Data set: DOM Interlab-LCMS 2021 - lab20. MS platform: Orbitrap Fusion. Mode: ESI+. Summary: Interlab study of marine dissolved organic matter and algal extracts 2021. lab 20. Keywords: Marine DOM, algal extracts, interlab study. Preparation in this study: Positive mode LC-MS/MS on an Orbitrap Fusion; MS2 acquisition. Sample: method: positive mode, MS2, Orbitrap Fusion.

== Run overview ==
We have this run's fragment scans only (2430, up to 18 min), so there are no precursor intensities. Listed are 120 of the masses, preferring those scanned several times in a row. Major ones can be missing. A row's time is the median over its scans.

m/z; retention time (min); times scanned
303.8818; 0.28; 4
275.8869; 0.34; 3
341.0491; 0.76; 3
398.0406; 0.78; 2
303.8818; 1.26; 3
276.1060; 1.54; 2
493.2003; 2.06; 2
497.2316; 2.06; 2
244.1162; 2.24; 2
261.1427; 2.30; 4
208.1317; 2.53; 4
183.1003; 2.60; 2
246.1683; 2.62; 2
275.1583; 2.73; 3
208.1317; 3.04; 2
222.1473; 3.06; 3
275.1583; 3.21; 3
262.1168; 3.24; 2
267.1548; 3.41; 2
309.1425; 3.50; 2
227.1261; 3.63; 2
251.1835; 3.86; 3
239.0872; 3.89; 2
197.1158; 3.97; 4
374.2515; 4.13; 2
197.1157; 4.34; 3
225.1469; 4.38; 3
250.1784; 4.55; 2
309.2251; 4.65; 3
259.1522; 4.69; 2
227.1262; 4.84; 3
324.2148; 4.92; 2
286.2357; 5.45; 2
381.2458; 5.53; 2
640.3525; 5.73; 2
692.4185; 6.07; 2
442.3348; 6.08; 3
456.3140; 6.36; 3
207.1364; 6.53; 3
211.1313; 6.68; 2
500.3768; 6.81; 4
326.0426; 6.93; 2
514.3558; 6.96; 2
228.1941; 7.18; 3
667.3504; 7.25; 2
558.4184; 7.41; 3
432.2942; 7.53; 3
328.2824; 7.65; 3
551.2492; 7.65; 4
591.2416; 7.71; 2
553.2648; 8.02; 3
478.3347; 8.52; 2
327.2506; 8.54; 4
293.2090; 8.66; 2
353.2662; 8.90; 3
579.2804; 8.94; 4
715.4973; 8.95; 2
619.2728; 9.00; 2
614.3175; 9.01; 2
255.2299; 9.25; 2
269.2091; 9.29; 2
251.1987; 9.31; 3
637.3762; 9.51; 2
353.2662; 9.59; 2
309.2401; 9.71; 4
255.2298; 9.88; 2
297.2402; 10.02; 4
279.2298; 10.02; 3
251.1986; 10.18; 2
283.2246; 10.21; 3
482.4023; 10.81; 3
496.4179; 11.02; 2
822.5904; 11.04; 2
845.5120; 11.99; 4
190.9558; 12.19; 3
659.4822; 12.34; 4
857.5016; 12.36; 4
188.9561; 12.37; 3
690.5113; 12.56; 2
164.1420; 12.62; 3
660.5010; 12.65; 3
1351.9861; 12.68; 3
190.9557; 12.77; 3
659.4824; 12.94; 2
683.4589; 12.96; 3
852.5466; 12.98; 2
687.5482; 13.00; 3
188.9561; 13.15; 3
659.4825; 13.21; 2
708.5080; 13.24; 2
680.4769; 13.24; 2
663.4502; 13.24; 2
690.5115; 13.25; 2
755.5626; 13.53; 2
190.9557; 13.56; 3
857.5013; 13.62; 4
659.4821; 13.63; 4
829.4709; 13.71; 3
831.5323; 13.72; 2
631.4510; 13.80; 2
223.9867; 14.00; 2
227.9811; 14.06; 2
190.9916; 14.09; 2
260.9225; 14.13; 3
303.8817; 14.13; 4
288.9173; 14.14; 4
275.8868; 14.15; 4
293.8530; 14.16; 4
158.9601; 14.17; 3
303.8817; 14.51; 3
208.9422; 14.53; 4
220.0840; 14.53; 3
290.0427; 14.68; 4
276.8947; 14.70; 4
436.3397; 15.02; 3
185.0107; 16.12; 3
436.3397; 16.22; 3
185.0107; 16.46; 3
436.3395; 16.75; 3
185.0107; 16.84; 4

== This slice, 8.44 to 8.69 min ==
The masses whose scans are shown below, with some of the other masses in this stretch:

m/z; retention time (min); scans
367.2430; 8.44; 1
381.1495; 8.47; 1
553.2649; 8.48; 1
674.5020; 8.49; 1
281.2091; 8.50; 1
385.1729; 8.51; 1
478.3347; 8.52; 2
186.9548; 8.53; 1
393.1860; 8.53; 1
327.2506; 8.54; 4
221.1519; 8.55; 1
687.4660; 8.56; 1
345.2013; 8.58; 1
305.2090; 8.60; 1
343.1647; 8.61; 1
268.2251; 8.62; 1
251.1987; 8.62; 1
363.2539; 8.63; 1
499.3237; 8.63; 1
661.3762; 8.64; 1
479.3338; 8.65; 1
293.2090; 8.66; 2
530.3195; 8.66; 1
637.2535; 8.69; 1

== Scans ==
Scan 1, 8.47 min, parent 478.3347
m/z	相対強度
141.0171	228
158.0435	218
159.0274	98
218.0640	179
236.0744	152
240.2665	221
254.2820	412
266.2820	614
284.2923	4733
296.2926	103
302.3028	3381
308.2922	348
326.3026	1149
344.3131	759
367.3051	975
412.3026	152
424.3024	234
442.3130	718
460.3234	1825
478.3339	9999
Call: Ion C24H48NO8+, likely [M+H]+ of C24H47NO8; structure open. (p = 0.95).
Peaks: 141.0171 C6H5O4+; 158.0435 C6H8NO4+; 240.2665 C16H34N+; 254.2820 C17H36N+; 266.2820 C18H36N+; 284.2923 C18H38NO+; 302.3028 C18H40NO2+; 308.2922 C20H38NO+; 326.3026 C20H40NO2+; 344.3131 C20H42NO3+; 424.3024 C24H42NO5+ (loss of 3 H2O); 442.3130 C24H44NO6+ (loss of 2 H2O); 460.3234 C24H46NO7+ (loss of H2O); 478.3339 C24H48NO8+ (precursor)

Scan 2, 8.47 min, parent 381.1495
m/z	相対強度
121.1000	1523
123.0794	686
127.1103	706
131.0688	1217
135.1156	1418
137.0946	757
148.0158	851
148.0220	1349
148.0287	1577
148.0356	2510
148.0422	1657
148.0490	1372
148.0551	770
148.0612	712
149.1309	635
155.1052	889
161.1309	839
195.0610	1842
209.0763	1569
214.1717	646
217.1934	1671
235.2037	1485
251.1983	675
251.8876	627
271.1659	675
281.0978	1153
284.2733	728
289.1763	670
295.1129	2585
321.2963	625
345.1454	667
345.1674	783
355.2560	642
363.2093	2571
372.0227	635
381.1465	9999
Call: Low-mass fragments fit 161.1309 C12H17+, 155.1052 C9H15O2+, 149.1309 C11H17+, 148.0490 C7H6N3O+, 137.0946 C9H13O+, 135.1156 C10H15+, 131.0688 C6H11O3+, 127.1103 C8H15O+, 123.0794 C8H11O+, 121.1000 C9H13+.

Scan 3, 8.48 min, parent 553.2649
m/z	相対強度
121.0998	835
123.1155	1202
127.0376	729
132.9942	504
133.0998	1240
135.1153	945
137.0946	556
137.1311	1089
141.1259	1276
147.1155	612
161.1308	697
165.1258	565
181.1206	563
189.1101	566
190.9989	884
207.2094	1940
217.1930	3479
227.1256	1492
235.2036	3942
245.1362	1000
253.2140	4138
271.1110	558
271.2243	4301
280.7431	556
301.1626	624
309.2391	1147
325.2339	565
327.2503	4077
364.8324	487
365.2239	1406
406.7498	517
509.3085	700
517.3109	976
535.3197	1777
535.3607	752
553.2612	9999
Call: Formula candidates: C26H41N4O7S+ 0.10. Low-mass fragments fit 165.1258 C11H17O+, 161.1308 C12H17+, 147.1155 C11H15+, 141.1259 C9H17O+, 137.1311 C10H17+, 137.0946 C9H13O+, 135.1153 C10H15+, 133.0998 C10H13+, 127.0376 C6H7O3+, 123.1155 C9H15+, 121.0998 C9H13+.

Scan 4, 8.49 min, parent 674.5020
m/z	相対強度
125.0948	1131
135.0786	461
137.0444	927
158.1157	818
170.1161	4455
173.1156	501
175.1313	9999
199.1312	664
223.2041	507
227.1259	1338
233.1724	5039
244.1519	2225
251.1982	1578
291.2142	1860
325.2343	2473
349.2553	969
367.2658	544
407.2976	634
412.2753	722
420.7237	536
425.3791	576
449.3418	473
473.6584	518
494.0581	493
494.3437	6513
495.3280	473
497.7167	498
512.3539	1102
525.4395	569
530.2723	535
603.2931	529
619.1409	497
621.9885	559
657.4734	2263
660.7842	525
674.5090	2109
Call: Ion formula probably C33H72NO12+. This scan alone may not settle the call. (p = 0.70).
Peaks: 125.0948 C8H13O+; 135.0786 C9H11O+; 158.1157 C8H16NO2+; 170.1161 C9H16NO2+; 173.1156 C9H17O3+; 175.1313 C9H19O3+; 199.1312 C11H19O3+; 223.2041 C15H27O+; 227.1259 C12H19O4+; 233.1724 C12H25O4+; 244.1519 C12H22NO4+; 251.1982 C16H27O2+; 291.2142 C15H31O5+; 325.2343 C19H33O4+; 349.2553 C18H37O6+; 367.2658 C18H39O7+; 657.4734 C33H69O12+ (loss of NH3)

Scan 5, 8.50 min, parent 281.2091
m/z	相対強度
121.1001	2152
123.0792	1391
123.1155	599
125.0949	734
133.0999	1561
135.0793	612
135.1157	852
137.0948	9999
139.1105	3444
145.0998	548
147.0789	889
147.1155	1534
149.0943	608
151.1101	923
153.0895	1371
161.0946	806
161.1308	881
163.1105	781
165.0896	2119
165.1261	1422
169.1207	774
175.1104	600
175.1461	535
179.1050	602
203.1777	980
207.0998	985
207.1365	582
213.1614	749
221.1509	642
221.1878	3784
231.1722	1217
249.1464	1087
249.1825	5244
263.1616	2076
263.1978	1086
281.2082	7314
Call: Composition C17H29O3+; not identified further. (p = 1.00).
Peaks: 121.1001 C9H13+; 123.0792 C8H11O+; 123.1155 C9H15+; 125.0949 C8H13O+; 133.0999 C10H13+; 135.0793 C9H11O+; 135.1157 C10H15+; 137.0948 C9H13O+; 139.1105 C9H15O+; 145.0998 C11H13+; 147.0789 C10H11O+; 147.1155 C11H15+; 149.0943 C10H13O+; 151.1101 C10H15O+; 153.0895 C9H13O2+; 161.1308 C12H17+; 163.1105 C11H15O+; 165.0896 C10H13O2+; 165.1261 C11H17O+; 169.1207 C10H17O2+; 175.1461 C13H19+; 179.1050 C11H15O2+; 203.1777 C15H23+ (loss of C2H6O3); 207.1365 C13H19O2+ (loss of C4H10O); 213.1614 C16H21+; 221.1509 C14H21O2+ (loss of C3H8O); 221.1878 C15H25O+ (loss of C2H4O2); 231.1722 C16H23O+; 249.1825 C16H25O2+ (loss of CH4O); 263.1978 C17H27O2+ (loss of H2O); 281.2082 C17H29O3+ (precursor)

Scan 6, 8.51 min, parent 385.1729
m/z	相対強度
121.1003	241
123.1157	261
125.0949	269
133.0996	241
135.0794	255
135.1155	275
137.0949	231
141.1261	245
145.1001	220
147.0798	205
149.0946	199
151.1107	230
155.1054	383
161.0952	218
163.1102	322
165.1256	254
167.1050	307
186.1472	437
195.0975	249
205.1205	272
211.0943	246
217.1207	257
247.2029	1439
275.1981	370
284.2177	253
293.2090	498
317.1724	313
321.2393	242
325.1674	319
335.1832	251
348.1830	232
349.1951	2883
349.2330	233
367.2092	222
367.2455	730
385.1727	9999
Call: Losses from the precursor: HCl to 349.1951. Low-mass fragments fit 167.1050 C10H15O2+, 165.1256 C11H17O+, 163.1102 C11H15O+, 155.1054 C9H15O2+, 151.1107 C10H15O+, 149.0946 C10H13O+, 145.1001 C11H13+, 141.1261 C9H17O+, 137.0949 C9H13O+, 135.1155 C10H15+, 135.0794 C9H11O+, 133.0996 C10H13+, 125.0949 C8H13O+, 123.1157 C9H15+, 121.1003 C9H13+.

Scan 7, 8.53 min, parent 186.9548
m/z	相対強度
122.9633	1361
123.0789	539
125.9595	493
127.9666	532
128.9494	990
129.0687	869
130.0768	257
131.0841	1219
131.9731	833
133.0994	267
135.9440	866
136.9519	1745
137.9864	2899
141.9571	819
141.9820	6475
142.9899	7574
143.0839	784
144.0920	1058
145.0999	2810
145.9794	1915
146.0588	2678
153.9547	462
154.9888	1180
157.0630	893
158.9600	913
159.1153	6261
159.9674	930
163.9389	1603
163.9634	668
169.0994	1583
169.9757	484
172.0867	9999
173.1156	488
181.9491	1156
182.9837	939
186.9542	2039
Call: Unknown.

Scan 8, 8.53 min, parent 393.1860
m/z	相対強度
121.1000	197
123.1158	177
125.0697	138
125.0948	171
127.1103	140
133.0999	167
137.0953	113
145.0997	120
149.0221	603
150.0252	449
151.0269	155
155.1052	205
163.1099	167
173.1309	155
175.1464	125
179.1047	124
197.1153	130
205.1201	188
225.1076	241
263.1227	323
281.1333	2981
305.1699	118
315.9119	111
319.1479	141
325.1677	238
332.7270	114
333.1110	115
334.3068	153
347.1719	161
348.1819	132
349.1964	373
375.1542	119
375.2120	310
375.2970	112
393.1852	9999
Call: Losses from the precursor: CO2 to 349.1964. Low-mass fragments fit 173.1309 C13H17+, 163.1099 C11H15O+, 155.1052 C9H15O2+, 133.0999 C10H13+, 125.0948 C8H13O+, 123.1158 C9H15+, 121.1000 C9H13+.

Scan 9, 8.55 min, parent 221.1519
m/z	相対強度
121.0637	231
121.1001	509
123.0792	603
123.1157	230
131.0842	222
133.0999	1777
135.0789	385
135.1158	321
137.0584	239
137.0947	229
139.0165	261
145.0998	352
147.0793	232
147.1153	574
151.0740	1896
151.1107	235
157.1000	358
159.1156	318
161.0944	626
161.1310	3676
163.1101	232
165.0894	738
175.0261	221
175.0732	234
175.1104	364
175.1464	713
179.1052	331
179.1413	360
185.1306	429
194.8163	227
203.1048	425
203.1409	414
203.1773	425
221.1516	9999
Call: Composition C14H21O2+; not identified further. (p = 1.00).
Peaks: 121.0637 C8H9O+; 121.1001 C9H13+; 123.0792 C8H11O+ (loss of C6H10O); 123.1157 C9H15+ (loss of C5H6O2); 131.0842 C10H11+ (loss of C4H10O2); 133.0999 C10H13+ (loss of C4H8O2); 135.0789 C9H11O+ (loss of C5H10O); 135.1158 C10H15+ (loss of C4H6O2); 137.0584 C8H9O2+ (loss of C6H12); 137.0947 C9H13O+ (loss of C5H8O); 145.0998 C11H13+ (loss of C3H8O2); 147.0793 C10H11O+ (loss of C4H10O); 147.1153 C11H15+ (loss of C3H6O2); 151.0740 C9H11O2+ (loss of C5H10); 151.1107 C10H15O+ (loss of C4H6O); 157.1000 C12H13+; 159.1156 C12H15+ (loss of C2H6O2); 161.0944 C11H13O+ (loss of C3H8O); 161.1310 C12H17+ (loss of C2H4O2); 163.1101 C11H15O+ (loss of C3H6O); 165.0894 C10H13O2+ (loss of C4H8); 175.1104 C12H15O+ (loss of C2H6O); 175.1464 C13H19+ (loss of CH2O2); 179.1052 C11H15O2+ (loss of C3H6); 179.1413 C12H19O+ (loss of C2H2O); 185.1306 C14H17+ (loss of 2 H2O); 203.1409 C14H19O+ (loss of H2O); 221.1516 C14H21O2+ (precursor)

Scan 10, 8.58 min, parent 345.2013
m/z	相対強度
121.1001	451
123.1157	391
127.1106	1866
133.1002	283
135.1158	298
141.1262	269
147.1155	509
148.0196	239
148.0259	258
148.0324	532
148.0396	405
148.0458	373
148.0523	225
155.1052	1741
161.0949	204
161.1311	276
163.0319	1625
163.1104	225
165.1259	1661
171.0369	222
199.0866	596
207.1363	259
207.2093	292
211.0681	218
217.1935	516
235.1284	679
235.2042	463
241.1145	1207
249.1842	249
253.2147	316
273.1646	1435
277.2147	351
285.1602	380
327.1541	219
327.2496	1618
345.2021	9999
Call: Composition C19H30NaO4+; not identified further. This ion alone may not settle the call. (p = 0.97).
Peaks: 121.1001 C9H13+; 123.1157 C9H15+; 127.1106 C8H15O+; 133.1002 C10H13+; 135.1158 C10H15+; 141.1262 C9H17O+; 147.1155 C11H15+; 155.1052 C9H15O2+; 161.0949 C11H13O+; 161.1311 C12H17+; 163.1104 C11H15O+; 165.1259 C11H17O+; 207.1363 C13H19O2+; 207.2093 C15H27+; 217.1935 C16H25+; 235.1284 C12H20NaO3+; 235.2042 C16H27O+; 253.2147 C16H29O2+ (loss of C3HNaO2); 277.2147 C18H29O2+ (loss of CHNaO2); 345.2021 C19H30NaO4+ (precursor)

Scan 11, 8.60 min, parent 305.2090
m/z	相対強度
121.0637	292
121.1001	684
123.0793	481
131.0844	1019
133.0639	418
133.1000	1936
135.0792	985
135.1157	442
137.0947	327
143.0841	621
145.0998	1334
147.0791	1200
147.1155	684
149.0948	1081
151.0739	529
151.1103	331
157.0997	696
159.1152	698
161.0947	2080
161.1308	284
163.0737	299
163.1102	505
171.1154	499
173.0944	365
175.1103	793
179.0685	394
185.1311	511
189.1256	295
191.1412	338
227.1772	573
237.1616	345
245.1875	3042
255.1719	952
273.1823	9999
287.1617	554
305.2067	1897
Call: Composition C19H29O3+; not identified further. (p = 1.00).
Peaks: 121.1001 C9H13+; 123.0793 C8H11O+; 131.0844 C10H11+; 133.0639 C9H9O+; 133.1000 C10H13+; 135.0792 C9H11O+; 135.1157 C10H15+; 143.0841 C11H11+; 145.0998 C11H13+; 147.0791 C10H11O+; 147.1155 C11H15+; 149.0948 C10H13O+; 151.0739 C9H11O2+; 157.0997 C12H13+; 159.1152 C12H15+; 161.0947 C11H13O+; 163.1102 C11H15O+; 171.1154 C13H15+; 175.1103 C12H15O+; 185.1311 C14H17+; 227.1772 C17H23+ (loss of C2H6O3); 245.1875 C17H25O+ (loss of C2H4O2); 255.1719 C18H23O+; 273.1823 C18H25O2+ (loss of CH4O); 305.2067 C19H29O3+ (precursor)

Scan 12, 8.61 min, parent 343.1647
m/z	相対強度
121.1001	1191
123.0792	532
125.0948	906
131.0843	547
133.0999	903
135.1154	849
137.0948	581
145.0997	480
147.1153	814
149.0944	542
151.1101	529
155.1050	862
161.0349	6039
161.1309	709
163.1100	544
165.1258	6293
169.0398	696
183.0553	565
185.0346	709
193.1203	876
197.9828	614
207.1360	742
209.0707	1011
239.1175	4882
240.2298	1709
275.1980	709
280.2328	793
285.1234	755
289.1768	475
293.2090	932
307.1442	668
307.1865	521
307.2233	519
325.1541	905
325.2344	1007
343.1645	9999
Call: Composition C19H28KO3+; not identified further. This ion alone may not settle the call. (p = 0.92).
Peaks: 121.1001 C9H13+; 123.0792 C8H11O+; 125.0948 C8H13O+; 131.0843 C10H11+; 133.0999 C10H13+; 135.1154 C10H15+; 137.0948 C9H13O+; 145.0997 C11H13+; 147.1153 C11H15+; 149.0944 C10H13O+; 151.1101 C10H15O+; 155.1050 C9H15O2+; 161.0349 C8H10KO+; 161.1309 C12H17+; 163.1100 C11H15O+; 165.1258 C11H17O+; 169.0398 C10H10K+; 183.0553 C11H12K+; 185.0346 C10H10KO+; 193.1203 C12H17O2+; 207.1360 C13H19O2+; 209.0707 C13H14K+; 239.1175 C15H20K+; 275.1980 C18H27O2+ (loss of CHKO); 285.1234 C16H22KO2+ (loss of C3H6O); 289.1768 C18H25O3+ (loss of CH3K); 325.1541 C19H26KO2+ (loss of H2O); 343.1645 C19H28KO3+ (precursor)

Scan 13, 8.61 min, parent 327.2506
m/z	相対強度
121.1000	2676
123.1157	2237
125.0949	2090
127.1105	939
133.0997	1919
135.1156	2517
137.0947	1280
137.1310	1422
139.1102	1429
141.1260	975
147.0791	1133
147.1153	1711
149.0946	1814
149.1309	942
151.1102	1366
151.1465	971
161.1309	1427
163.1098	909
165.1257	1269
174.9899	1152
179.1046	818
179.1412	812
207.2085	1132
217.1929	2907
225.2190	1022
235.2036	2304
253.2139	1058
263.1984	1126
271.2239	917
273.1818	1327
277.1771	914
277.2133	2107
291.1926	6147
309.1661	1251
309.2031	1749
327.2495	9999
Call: Composition C19H35O4+; not identified further. (p = 0.99).
Peaks: 121.1000 C9H13+; 123.1157 C9H15+; 125.0949 C8H13O+; 127.1105 C8H15O+; 133.0997 C10H13+; 135.1156 C10H15+; 137.0947 C9H13O+; 137.1310 C10H17+; 139.1102 C9H15O+; 141.1260 C9H17O+; 147.0791 C10H11O+; 147.1153 C11H15+; 149.0946 C10H13O+; 149.1309 C11H17+; 151.1102 C10H15O+; 151.1465 C11H19+; 161.1309 C12H17+; 163.1098 C11H15O+; 165.1257 C11H17O+; 179.1046 C11H15O2+; 179.1412 C12H19O+; 207.2085 C15H27+; 217.1929 C16H25+; 225.2190 C15H29O+; 235.2036 C16H27O+ (loss of C3H8O3); 253.2139 C16H29O2+ (loss of C3H6O2); 263.1984 C17H27O2+; 271.2239 C16H31O3+ (loss of C3H4O); 277.2133 C18H29O2+; 327.2495 C19H35O4+ (precursor)

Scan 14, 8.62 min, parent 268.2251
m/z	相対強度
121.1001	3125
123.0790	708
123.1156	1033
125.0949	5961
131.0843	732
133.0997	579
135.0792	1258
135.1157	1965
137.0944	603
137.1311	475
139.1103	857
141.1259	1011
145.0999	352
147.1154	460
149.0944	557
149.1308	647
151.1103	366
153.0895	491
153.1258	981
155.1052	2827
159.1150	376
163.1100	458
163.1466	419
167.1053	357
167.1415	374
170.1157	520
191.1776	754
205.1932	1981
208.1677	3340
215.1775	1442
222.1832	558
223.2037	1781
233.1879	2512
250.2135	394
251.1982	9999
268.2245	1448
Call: Composition C16H30NO2+; not identified further. (p = 0.97).
Peaks: 121.1001 C9H13+; 123.0790 C8H11O+; 123.1156 C9H15+; 125.0949 C8H13O+; 131.0843 C10H11+; 133.0997 C10H13+; 135.0792 C9H11O+; 135.1157 C10H15+; 137.0944 C9H13O+; 137.1311 C10H17+; 139.1103 C9H15O+; 141.1259 C9H17O+; 147.1154 C11H15+; 149.1308 C11H17+; 153.0895 C9H13O2+; 153.1258 C10H17O+; 155.1052 C9H15O2+; 163.1466 C12H19+; 170.1157 C9H16NO2+ (loss of C7H14); 191.1776 C14H23+ (loss of C2H7NO2); 205.1932 C15H25+ (loss of CH5NO2); 208.1677 C13H22NO+ (loss of C3H8O); 215.1775 C16H23+ (loss of 2 H2O + NH3); 222.1832 C14H24NO+ (loss of C2H6O); 223.2037 C15H27O+ (loss of CH3NO); 233.1879 C16H25O+ (loss of H2O + NH3); 251.1982 C16H27O2+ (loss of NH3); 268.2245 C16H30NO2+ (precursor)

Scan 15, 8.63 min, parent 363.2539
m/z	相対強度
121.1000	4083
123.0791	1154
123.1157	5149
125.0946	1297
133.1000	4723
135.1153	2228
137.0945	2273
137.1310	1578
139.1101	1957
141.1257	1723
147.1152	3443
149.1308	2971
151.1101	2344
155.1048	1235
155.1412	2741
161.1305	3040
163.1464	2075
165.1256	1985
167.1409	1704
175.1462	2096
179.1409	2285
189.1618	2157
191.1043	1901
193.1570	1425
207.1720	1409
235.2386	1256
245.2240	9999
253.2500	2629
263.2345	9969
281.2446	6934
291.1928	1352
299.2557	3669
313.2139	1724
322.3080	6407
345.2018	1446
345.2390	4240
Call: Formula candidates: C19H39O4S+ 0.28. Low-mass fragments fit 163.1464 C12H19+, 155.1412 C10H19O+, 155.1048 C9H15O2+, 151.1101 C10H15O+, 149.1308 C11H17+, 147.1152 C11H15+, 141.1257 C9H17O+, 139.1101 C9H15O+, 137.1310 C10H17+, 137.0945 C9H13O+, 135.1153 C10H15+, 133.1000 C10H13+, 125.0946 C8H13O+, 123.1157 C9H15+, 123.0791 C8H11O+, 121.1000 C9H13+.

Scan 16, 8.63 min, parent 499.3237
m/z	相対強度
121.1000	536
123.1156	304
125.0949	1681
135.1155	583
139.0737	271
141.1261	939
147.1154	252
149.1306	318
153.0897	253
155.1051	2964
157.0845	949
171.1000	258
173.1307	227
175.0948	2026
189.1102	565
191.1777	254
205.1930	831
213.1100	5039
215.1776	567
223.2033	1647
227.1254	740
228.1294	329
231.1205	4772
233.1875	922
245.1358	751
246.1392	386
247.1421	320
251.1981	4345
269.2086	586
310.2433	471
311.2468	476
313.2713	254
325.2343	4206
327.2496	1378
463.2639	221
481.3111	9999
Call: Formula candidates: C27H47O8+ 0.80. Assuming C27H47O8+: assigned ions: 481.3111 C27H45O7+, 327.2496 C19H35O4+, 325.2343 C19H33O4+, 269.2086 C16H29O3+, 251.1981 C16H27O2+, 245.1358 C12H21O5+, 233.1875 C16H25O+, 231.1205 C11H19O5+, 227.1254 C12H19O4+, 223.2033 C15H27O+, 215.1776 C16H23+, 213.1100 C11H17O4+, 205.1930 C15H25+, 189.1102 C9H17O4+, 175.0948 C8H15O4+, 157.0845 C8H13O3+, 155.1051 C9H15O2+, 141.1261 C9H17O+, 135.1155 C10H15+, 125.0949 C8H13O+, 121.1000 C9H13+.

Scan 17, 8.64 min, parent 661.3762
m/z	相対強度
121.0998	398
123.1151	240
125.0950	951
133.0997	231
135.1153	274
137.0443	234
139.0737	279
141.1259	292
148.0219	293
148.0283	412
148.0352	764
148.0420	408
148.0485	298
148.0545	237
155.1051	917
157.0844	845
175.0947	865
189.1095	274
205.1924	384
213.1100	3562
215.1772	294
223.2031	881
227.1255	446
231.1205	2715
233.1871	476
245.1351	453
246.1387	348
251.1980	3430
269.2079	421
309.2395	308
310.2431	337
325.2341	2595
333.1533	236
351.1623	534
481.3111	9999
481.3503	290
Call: Low-mass fragments fit 157.0844 C8H13O3+, 155.1051 C9H15O2+, 125.0950 C8H13O+.

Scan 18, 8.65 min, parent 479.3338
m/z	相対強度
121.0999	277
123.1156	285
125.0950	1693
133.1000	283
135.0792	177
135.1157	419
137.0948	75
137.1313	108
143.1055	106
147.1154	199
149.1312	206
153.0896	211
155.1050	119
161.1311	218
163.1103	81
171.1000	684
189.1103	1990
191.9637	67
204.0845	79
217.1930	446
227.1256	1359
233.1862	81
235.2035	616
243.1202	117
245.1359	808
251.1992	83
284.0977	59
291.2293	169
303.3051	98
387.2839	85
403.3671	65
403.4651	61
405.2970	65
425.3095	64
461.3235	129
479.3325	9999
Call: The ion is best explained as C28H47O6+.
Peaks: 121.0999 C9H13+; 123.1156 C9H15+; 125.0950 C8H13O+; 133.1000 C10H13+; 135.0792 C9H11O+; 135.1157 C10H15+; 137.1313 C10H17+; 143.1055 C8H15O2+; 147.1154 C11H15+; 149.1312 C11H17+; 153.0896 C9H13O2+; 155.1050 C9H15O2+; 161.1311 C12H17+; 163.1103 C11H15O+; 171.1000 C9H15O3+; 189.1103 C9H17O4+; 217.1930 C16H25+; 227.1256 C12H19O4+; 235.2035 C16H27O+; 243.1202 C12H19O5+; 245.1359 C12H21O5+; 251.1992 C16H27O2+; 291.2293 C19H31O2+; 479.3325 C28H47O6+ (precursor)

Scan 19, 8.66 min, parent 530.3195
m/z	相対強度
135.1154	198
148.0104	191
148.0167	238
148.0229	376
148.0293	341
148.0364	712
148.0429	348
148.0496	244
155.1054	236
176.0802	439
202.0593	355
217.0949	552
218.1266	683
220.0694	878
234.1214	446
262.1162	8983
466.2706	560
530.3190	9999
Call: Formula candidates: C29H44N3O6+ 0.09.

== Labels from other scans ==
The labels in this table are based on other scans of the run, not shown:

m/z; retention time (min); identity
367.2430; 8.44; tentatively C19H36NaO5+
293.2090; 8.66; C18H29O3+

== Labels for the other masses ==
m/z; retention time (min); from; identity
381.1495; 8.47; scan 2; unassigned
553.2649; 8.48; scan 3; unassigned
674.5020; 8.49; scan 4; tentatively C33H72NO12+
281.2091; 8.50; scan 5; C17H29O3+
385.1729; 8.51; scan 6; unassigned
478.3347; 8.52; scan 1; probably C24H47NO8 [M+H]+
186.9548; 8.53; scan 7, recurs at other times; unassigned (perhaps background, or a peak's tail)
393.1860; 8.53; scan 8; unassigned
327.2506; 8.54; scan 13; C19H35O4+
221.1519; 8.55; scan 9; C14H21O2+
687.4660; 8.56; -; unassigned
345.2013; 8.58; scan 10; probably C19H30NaO4+
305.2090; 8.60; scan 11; C19H29O3+
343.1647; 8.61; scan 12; probably C19H28KO3+
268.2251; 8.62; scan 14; C16H30NO2+
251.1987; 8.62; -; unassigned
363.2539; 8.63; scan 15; unassigned
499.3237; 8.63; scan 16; unassigned
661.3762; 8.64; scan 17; unassigned
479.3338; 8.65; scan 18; C28H47O6+
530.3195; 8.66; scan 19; unassigned
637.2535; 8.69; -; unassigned